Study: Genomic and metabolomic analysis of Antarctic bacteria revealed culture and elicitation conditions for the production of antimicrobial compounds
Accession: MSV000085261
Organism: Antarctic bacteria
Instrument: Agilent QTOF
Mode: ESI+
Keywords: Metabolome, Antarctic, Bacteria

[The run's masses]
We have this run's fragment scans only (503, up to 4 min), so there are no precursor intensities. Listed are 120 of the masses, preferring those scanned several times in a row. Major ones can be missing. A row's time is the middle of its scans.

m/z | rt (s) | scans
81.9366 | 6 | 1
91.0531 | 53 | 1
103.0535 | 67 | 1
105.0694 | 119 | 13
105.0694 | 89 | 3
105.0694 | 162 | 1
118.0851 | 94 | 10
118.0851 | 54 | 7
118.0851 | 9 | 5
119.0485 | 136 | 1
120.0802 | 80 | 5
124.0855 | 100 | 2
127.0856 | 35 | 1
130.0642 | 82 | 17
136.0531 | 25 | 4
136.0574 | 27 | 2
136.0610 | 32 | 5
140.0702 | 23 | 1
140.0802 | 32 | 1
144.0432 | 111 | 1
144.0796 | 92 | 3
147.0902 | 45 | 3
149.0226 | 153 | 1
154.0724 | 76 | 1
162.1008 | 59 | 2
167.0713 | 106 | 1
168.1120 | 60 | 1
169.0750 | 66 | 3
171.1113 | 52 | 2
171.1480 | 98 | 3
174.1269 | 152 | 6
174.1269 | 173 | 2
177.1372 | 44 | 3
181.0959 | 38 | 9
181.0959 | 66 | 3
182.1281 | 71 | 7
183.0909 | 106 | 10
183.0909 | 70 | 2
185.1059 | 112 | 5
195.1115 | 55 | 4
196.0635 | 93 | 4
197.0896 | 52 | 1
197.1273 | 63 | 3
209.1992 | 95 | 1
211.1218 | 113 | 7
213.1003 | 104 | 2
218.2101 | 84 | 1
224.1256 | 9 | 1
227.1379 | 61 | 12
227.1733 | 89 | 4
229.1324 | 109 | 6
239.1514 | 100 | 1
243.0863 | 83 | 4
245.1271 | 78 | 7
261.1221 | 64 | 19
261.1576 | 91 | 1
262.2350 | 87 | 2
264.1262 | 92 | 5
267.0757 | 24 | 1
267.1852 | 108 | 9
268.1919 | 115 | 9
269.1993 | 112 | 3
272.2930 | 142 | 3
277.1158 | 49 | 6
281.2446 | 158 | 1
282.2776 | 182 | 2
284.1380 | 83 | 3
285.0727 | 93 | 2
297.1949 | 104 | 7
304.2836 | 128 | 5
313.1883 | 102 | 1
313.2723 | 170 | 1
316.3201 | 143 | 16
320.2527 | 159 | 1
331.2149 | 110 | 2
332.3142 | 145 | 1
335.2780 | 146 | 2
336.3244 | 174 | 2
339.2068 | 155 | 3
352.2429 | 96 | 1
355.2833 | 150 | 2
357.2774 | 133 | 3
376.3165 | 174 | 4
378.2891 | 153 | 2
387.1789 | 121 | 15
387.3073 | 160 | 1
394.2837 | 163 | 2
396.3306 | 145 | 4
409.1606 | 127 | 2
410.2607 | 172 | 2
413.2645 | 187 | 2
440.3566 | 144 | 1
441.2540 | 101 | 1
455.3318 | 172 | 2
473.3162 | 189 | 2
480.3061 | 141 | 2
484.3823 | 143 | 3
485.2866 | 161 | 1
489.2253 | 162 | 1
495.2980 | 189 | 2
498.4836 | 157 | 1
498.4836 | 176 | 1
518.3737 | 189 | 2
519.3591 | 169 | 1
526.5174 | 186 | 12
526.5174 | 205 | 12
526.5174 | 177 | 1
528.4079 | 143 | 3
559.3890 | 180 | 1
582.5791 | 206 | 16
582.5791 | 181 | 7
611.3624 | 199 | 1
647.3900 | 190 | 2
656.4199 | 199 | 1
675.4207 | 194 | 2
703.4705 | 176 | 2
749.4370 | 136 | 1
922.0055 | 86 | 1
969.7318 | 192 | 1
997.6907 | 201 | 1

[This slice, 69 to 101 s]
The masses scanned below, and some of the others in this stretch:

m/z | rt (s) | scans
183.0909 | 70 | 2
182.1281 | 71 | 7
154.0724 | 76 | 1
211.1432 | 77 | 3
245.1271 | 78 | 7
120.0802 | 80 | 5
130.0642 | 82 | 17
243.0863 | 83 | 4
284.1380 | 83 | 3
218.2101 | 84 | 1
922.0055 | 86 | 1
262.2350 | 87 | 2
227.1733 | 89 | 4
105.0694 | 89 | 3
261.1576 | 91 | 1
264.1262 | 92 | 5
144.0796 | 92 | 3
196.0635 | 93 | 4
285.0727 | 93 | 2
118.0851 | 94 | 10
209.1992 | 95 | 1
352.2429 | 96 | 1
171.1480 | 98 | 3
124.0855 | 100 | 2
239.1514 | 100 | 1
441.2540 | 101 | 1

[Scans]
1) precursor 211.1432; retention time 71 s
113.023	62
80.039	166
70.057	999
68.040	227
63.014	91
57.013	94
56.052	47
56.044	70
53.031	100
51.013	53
Best ion formula, uncertain: C11H19N2O2+. A better scan would help confirm this. Much of the strong signal is not assigned to this ion.

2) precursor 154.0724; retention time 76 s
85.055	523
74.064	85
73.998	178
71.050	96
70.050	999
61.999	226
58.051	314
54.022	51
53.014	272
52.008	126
Best ion formula, uncertain: C5H8N5O+. This ion alone may not settle the call. Much of the strong signal is not assigned to this ion.

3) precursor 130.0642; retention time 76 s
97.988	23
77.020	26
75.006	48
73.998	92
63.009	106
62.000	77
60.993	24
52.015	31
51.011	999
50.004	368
Likely Quinoline, c1ccc2ncccc2c1 (C9H7N, [M+H]+).
Ranked candidates for C9H7N [M+H]+: Quinoline, c1ccc2ncccc2c1, p=0.74; Isoquinoline, c1ccc2cnccc2c1, p=0.06; not listed, p=0.20
Annotated peaks: 50.004 C3N+ loss of C6H8

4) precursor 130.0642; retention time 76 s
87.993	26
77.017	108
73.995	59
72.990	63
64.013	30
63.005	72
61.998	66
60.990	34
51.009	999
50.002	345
Likely Quinoline, c1ccc2ncccc2c1 (C9H7N, [M+H]+).
Ranked candidates for C9H7N [M+H]+: Quinoline, c1ccc2ncccc2c1, p=0.74; Isoquinoline, c1ccc2cnccc2c1, p=0.06; not listed, p=0.20
Annotated peaks: 50.002 C3N+ loss of C6H8

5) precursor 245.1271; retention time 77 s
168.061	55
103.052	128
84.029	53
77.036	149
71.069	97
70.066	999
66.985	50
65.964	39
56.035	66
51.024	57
C14H17N2O2+; most likely C14H16N2O2 as [M+H]+. No structure assigned. A better scan would help confirm this.
Annotated peaks: 70.066 C4H8N+; 51.024 C4H3+

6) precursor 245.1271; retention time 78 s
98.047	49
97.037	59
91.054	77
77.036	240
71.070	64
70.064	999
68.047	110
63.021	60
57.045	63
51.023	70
[M+H]+ of C14H16N2O2; a weak lead is cyclo(L-Phe-D-Pro), O=C1NC(Cc2ccccc2)C(=O)N2CCCC12 or something close to it.
Annotated peaks: 91.054 C7H7+; 70.064 C4H8N+; 57.045 C2H5N2+; 51.023 C4H3+

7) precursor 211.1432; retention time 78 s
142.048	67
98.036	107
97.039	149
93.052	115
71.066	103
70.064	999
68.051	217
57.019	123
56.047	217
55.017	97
C11H19N2O2+; most likely C11H18N2O2 as [M+H]+. No structure assigned.
Ranked candidates for C11H18N2O2 [M+H]+: Cyclo(proline-leucine), CC(C)CC1NC(=O)C2CCCN2C1=O, p=0.13; not listed, p=0.87
Annotated peaks: 97.039 C4H5N2O+; 70.064 C4H8N+; 55.017 C3H3O+

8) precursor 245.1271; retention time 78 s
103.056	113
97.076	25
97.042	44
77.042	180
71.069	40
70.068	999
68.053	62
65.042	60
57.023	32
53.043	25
Best ion formula, uncertain: C14H17N2O2+. A better scan would help confirm this. Much of the strong signal is not assigned to this ion.

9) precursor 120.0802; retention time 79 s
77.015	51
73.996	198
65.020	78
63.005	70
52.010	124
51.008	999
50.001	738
The ion is C8H10N+. A better scan would help confirm this. Much of the strong signal is not assigned to this ion.

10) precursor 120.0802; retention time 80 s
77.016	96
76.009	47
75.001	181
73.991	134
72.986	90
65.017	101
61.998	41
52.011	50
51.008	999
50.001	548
Best ion formula, uncertain: C8H10N+. A better scan would help confirm this. Much of the strong signal is not assigned to this ion.

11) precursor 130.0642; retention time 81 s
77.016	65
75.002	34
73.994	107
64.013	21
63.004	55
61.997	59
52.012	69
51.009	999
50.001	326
Likely Quinoline, c1ccc2ncccc2c1 (C9H7N, [M+H]+).
Ranked candidates for C9H7N [M+H]+: Quinoline, c1ccc2ncccc2c1, p=0.74; Isoquinoline, c1ccc2cnccc2c1, p=0.06; not listed, p=0.20
Annotated peaks: 50.001 C3N+ loss of C6H8

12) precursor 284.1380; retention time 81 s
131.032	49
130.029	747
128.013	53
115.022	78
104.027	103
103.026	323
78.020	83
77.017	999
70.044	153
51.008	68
The ion is C16H18N3O2+. A better scan would help confirm this. Much of the strong signal is not assigned to this ion.

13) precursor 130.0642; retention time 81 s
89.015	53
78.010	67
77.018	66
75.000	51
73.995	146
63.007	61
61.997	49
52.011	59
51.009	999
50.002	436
Likely Quinoline, c1ccc2ncccc2c1 (C9H7N, [M+H]+).
Ranked candidates for C9H7N [M+H]+: Quinoline, c1ccc2ncccc2c1, p=0.74; Isoquinoline, c1ccc2cnccc2c1, p=0.06; not listed, p=0.20
Annotated peaks: 50.002 C3N+ loss of C6H8

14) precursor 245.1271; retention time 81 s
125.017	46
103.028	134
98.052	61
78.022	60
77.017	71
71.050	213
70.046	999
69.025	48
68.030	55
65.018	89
Best ion formula, uncertain: C14H17N2O2+. A better scan would help confirm this. Much of the strong signal is not assigned to this ion.

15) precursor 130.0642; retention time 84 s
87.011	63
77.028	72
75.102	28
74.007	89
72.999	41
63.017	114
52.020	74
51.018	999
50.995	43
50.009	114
Best ion formula, uncertain: C9H8N+. Much of the strong signal is not assigned to this ion.

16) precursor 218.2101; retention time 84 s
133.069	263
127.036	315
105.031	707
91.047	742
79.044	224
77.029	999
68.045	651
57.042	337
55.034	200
Best ion formula, uncertain: C12H28NO2+. A better scan would help confirm this. Much of the strong signal is not assigned to this ion.

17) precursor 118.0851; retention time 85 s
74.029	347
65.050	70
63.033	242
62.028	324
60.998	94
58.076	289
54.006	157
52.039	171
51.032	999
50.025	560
The ion is C5H12NO2+. Much of the strong signal is not assigned to this ion.

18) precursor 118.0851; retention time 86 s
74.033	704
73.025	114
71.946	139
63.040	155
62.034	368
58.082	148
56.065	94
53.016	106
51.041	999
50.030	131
Best ion formula, uncertain: C5H12NO2+. A better scan would help confirm this. Much of the strong signal is not assigned to this ion.

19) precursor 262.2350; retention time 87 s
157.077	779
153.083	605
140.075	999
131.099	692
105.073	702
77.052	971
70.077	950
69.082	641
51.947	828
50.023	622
The ion is C14H32NO3+. A better scan would help confirm this. Much of the strong signal is not assigned to this ion.

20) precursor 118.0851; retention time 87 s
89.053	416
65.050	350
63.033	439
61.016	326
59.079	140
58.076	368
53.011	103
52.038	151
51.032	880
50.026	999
The ion is C5H12NO2+. Much of the strong signal is not assigned to this ion.

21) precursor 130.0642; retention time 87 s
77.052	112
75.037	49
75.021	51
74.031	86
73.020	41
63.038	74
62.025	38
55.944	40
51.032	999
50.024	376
The ion is C9H8N+. A better scan would help confirm this. Much of the strong signal is not assigned to this ion.

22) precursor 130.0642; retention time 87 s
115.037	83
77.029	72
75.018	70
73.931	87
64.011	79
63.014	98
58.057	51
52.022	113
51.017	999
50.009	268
Best ion formula, uncertain: C9H8N+. Much of the strong signal is not assigned to this ion.

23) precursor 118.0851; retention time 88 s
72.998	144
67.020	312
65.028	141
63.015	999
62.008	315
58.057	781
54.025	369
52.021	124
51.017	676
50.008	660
The ion is C5H12NO2+. Much of the strong signal is not assigned to this ion.

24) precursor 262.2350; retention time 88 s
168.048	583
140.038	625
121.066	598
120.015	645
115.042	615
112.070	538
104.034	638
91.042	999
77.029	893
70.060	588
The ion is C14H32NO3+. A better scan would help confirm this. Much of the strong signal is not assigned to this ion.

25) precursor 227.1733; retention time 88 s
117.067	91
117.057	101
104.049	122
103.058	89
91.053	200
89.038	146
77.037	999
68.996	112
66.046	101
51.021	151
Best ion formula, uncertain: C12H23N2O2+. A better scan would help confirm this.
Ranked candidates for C12H22N2O2 [M+H]+: 1-N,2-N-bis(prop-2-enoxy)cyclohexane-1,2-diamine, C=CCONC1CCCCC1NOCC=C, p=0.27; 1-(2-aminoethylamino)-2-cyclooct-2-yn-1-yloxyethanol, NCCNC(O)COC1C#CCCCCC1, p=0.03; not listed, p=0.70
Annotated peaks: 104.049 C7H6N+; 91.053 C7H7+; 89.038 C7H5+; 77.037 C6H5+; 68.996 C3HO2+; 51.021 C4H3+

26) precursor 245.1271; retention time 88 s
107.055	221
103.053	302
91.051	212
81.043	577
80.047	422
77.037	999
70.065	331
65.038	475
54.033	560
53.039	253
Best ion formula, uncertain: C14H17N2O2+.
Annotated peaks: 103.053 C8H7+; 91.051 C2H7N2O2+; 81.043 C4H5N2+; 77.037 C6H5+; 70.065 C4H8N+; 65.038 C5H5+; 54.033 C3H4N+; 53.039 C4H5+

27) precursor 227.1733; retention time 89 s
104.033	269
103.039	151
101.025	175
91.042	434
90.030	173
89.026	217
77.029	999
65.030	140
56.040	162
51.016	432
Best ion formula, uncertain: C12H23N2O2+. A better scan would help confirm this. Much of the strong signal is not assigned to this ion.

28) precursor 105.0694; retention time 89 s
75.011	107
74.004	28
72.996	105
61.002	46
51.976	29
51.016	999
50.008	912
The ion is C8H9+. Much of the strong signal is not assigned to this ion.

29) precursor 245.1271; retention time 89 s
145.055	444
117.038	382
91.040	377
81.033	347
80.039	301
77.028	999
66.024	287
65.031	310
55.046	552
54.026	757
Best ion formula, uncertain: C14H17N2O2+. A better scan would help confirm this. Much of the strong signal is not assigned to this ion.

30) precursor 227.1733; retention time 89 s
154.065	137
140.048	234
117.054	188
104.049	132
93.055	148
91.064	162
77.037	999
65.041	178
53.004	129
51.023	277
C12H23N2O2+; most likely C12H22N2O2 as [M+H]+. No structure assigned. A better scan would help confirm this.
Ranked candidates for C12H22N2O2 [M+H]+: 1-N,2-N-bis(prop-2-enoxy)cyclohexane-1,2-diamine, C=CCONC1CCCCC1NOCC=C, p=0.27; 1-(2-aminoethylamino)-2-cyclooct-2-yn-1-yloxyethanol, NCCNC(O)COC1C#CCCCCC1, p=0.03; not listed, p=0.70
Annotated peaks: 104.049 C7H6N+; 77.037 C6H5+; 51.023 C4H3+

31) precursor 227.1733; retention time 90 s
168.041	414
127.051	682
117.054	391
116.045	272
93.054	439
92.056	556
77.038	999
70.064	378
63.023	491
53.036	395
Best ion formula, uncertain: C12H23N2O2+. A better scan would help confirm this. Much of the strong signal is not assigned to this ion.

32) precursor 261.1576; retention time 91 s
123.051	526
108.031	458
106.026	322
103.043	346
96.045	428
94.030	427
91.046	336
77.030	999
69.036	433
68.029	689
Best ion formula, uncertain: C15H21N2O2+. A better scan would help confirm this. Much of the strong signal is not assigned to this ion.

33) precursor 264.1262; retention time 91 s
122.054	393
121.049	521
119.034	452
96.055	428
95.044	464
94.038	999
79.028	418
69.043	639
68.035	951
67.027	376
Fragments with one fitting formula: 69.043 C3H5N2+.

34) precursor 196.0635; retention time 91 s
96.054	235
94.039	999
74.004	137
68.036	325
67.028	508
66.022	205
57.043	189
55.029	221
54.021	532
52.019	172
Candidate ion formulas, none certain: C9H11ClN3+ 0.14. Fragments with one fitting formula: 67.028 C3H3N2+, 57.043 C2H5N2+, 55.029 C2H3N2+, 52.019 C3H2N+.

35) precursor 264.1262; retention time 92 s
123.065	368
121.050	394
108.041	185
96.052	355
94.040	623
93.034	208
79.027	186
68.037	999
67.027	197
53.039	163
Fragments with one fitting formula: 53.039 C4H5+.

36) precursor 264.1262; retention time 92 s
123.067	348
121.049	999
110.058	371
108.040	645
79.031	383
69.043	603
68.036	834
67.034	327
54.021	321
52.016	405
Fragments with one fitting formula: 69.043 C3H5N2+, 52.016 C3H2N+.

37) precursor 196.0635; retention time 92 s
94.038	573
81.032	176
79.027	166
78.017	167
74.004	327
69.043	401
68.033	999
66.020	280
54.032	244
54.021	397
Fragments with one fitting formula: 69.043 C3H5N2+.

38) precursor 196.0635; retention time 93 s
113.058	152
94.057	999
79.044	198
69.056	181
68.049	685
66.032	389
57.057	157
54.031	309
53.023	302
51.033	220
Best ion formula, uncertain: C7H10N5S+.

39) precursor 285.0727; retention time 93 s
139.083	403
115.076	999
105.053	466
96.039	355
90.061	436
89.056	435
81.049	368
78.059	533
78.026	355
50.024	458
The ion is C16H13O5+. A better scan would help confirm this. Much of the strong signal is not assigned to this ion.

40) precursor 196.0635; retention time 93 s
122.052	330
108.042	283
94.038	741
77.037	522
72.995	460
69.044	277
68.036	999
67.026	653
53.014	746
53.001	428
Candidate ion formulas, none certain: C9H11ClN3+ 0.10. Fragments with one fitting formula: 69.044 C3H5N2+, 53.014 C2HN2+.

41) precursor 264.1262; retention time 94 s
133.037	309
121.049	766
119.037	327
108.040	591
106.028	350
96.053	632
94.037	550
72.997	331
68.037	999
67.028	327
Fragments with one fitting formula: 67.028 C3H3N2+.

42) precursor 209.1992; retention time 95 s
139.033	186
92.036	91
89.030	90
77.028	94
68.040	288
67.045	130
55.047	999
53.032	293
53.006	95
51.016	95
Best ion formula, uncertain: C13H25N2+. A better scan would help confirm this. Much of the strong signal is not assigned to this ion.

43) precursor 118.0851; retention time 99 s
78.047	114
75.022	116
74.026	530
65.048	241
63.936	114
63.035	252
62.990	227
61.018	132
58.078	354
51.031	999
The ion is C5H12NO2+.

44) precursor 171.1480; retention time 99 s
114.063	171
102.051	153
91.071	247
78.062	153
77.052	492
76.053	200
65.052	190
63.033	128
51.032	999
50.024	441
Best ion formula, uncertain: C9H19N2O+. A better scan would help confirm this. Much of the strong signal is not assigned to this ion.

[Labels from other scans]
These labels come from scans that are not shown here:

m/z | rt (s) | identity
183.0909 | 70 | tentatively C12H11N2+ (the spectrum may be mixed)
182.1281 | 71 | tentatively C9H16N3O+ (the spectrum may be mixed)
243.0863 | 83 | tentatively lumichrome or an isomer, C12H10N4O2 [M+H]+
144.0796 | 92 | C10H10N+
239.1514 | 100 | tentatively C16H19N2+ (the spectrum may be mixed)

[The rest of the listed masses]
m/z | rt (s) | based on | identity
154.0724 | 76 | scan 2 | tentatively C5H8N5O+ (the spectrum may be mixed)
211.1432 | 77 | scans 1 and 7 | probably C11H18N2O2 [M+H]+
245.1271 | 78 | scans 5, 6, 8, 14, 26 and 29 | tentatively cyclo(L-Phe-D-Pro) or an isomer, C14H16N2O2 [M+H]+
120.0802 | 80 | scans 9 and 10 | probably C8H10N+ (the spectrum may be mixed)
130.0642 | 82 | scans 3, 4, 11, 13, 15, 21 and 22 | likely Quinoline, C9H7N [M+H]+
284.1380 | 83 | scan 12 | probably C16H18N3O2+ (the spectrum may be mixed)
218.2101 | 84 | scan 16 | tentatively C12H28NO2+ (the spectrum may be mixed)
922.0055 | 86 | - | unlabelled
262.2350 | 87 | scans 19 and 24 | probably C14H32NO3+ (the spectrum may be mixed)
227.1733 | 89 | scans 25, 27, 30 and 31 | probably C12H22N2O2 [M+H]+
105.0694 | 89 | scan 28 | probably C8H9+ (the spectrum may be mixed)
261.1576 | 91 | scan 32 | tentatively C15H21N2O2+ (the spectrum may be mixed)
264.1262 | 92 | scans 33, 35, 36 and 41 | unlabelled
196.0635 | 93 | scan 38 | tentatively C7H10N5S+
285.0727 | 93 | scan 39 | probably C16H13O5+ (the spectrum may be mixed)
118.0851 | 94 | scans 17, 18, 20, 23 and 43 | probably C5H12NO2+ (the spectrum may be mixed)
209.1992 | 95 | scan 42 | tentatively C13H25N2+ (the spectrum may be mixed)
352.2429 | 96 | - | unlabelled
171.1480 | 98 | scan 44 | tentatively C9H19N2O+ (the spectrum may be mixed)
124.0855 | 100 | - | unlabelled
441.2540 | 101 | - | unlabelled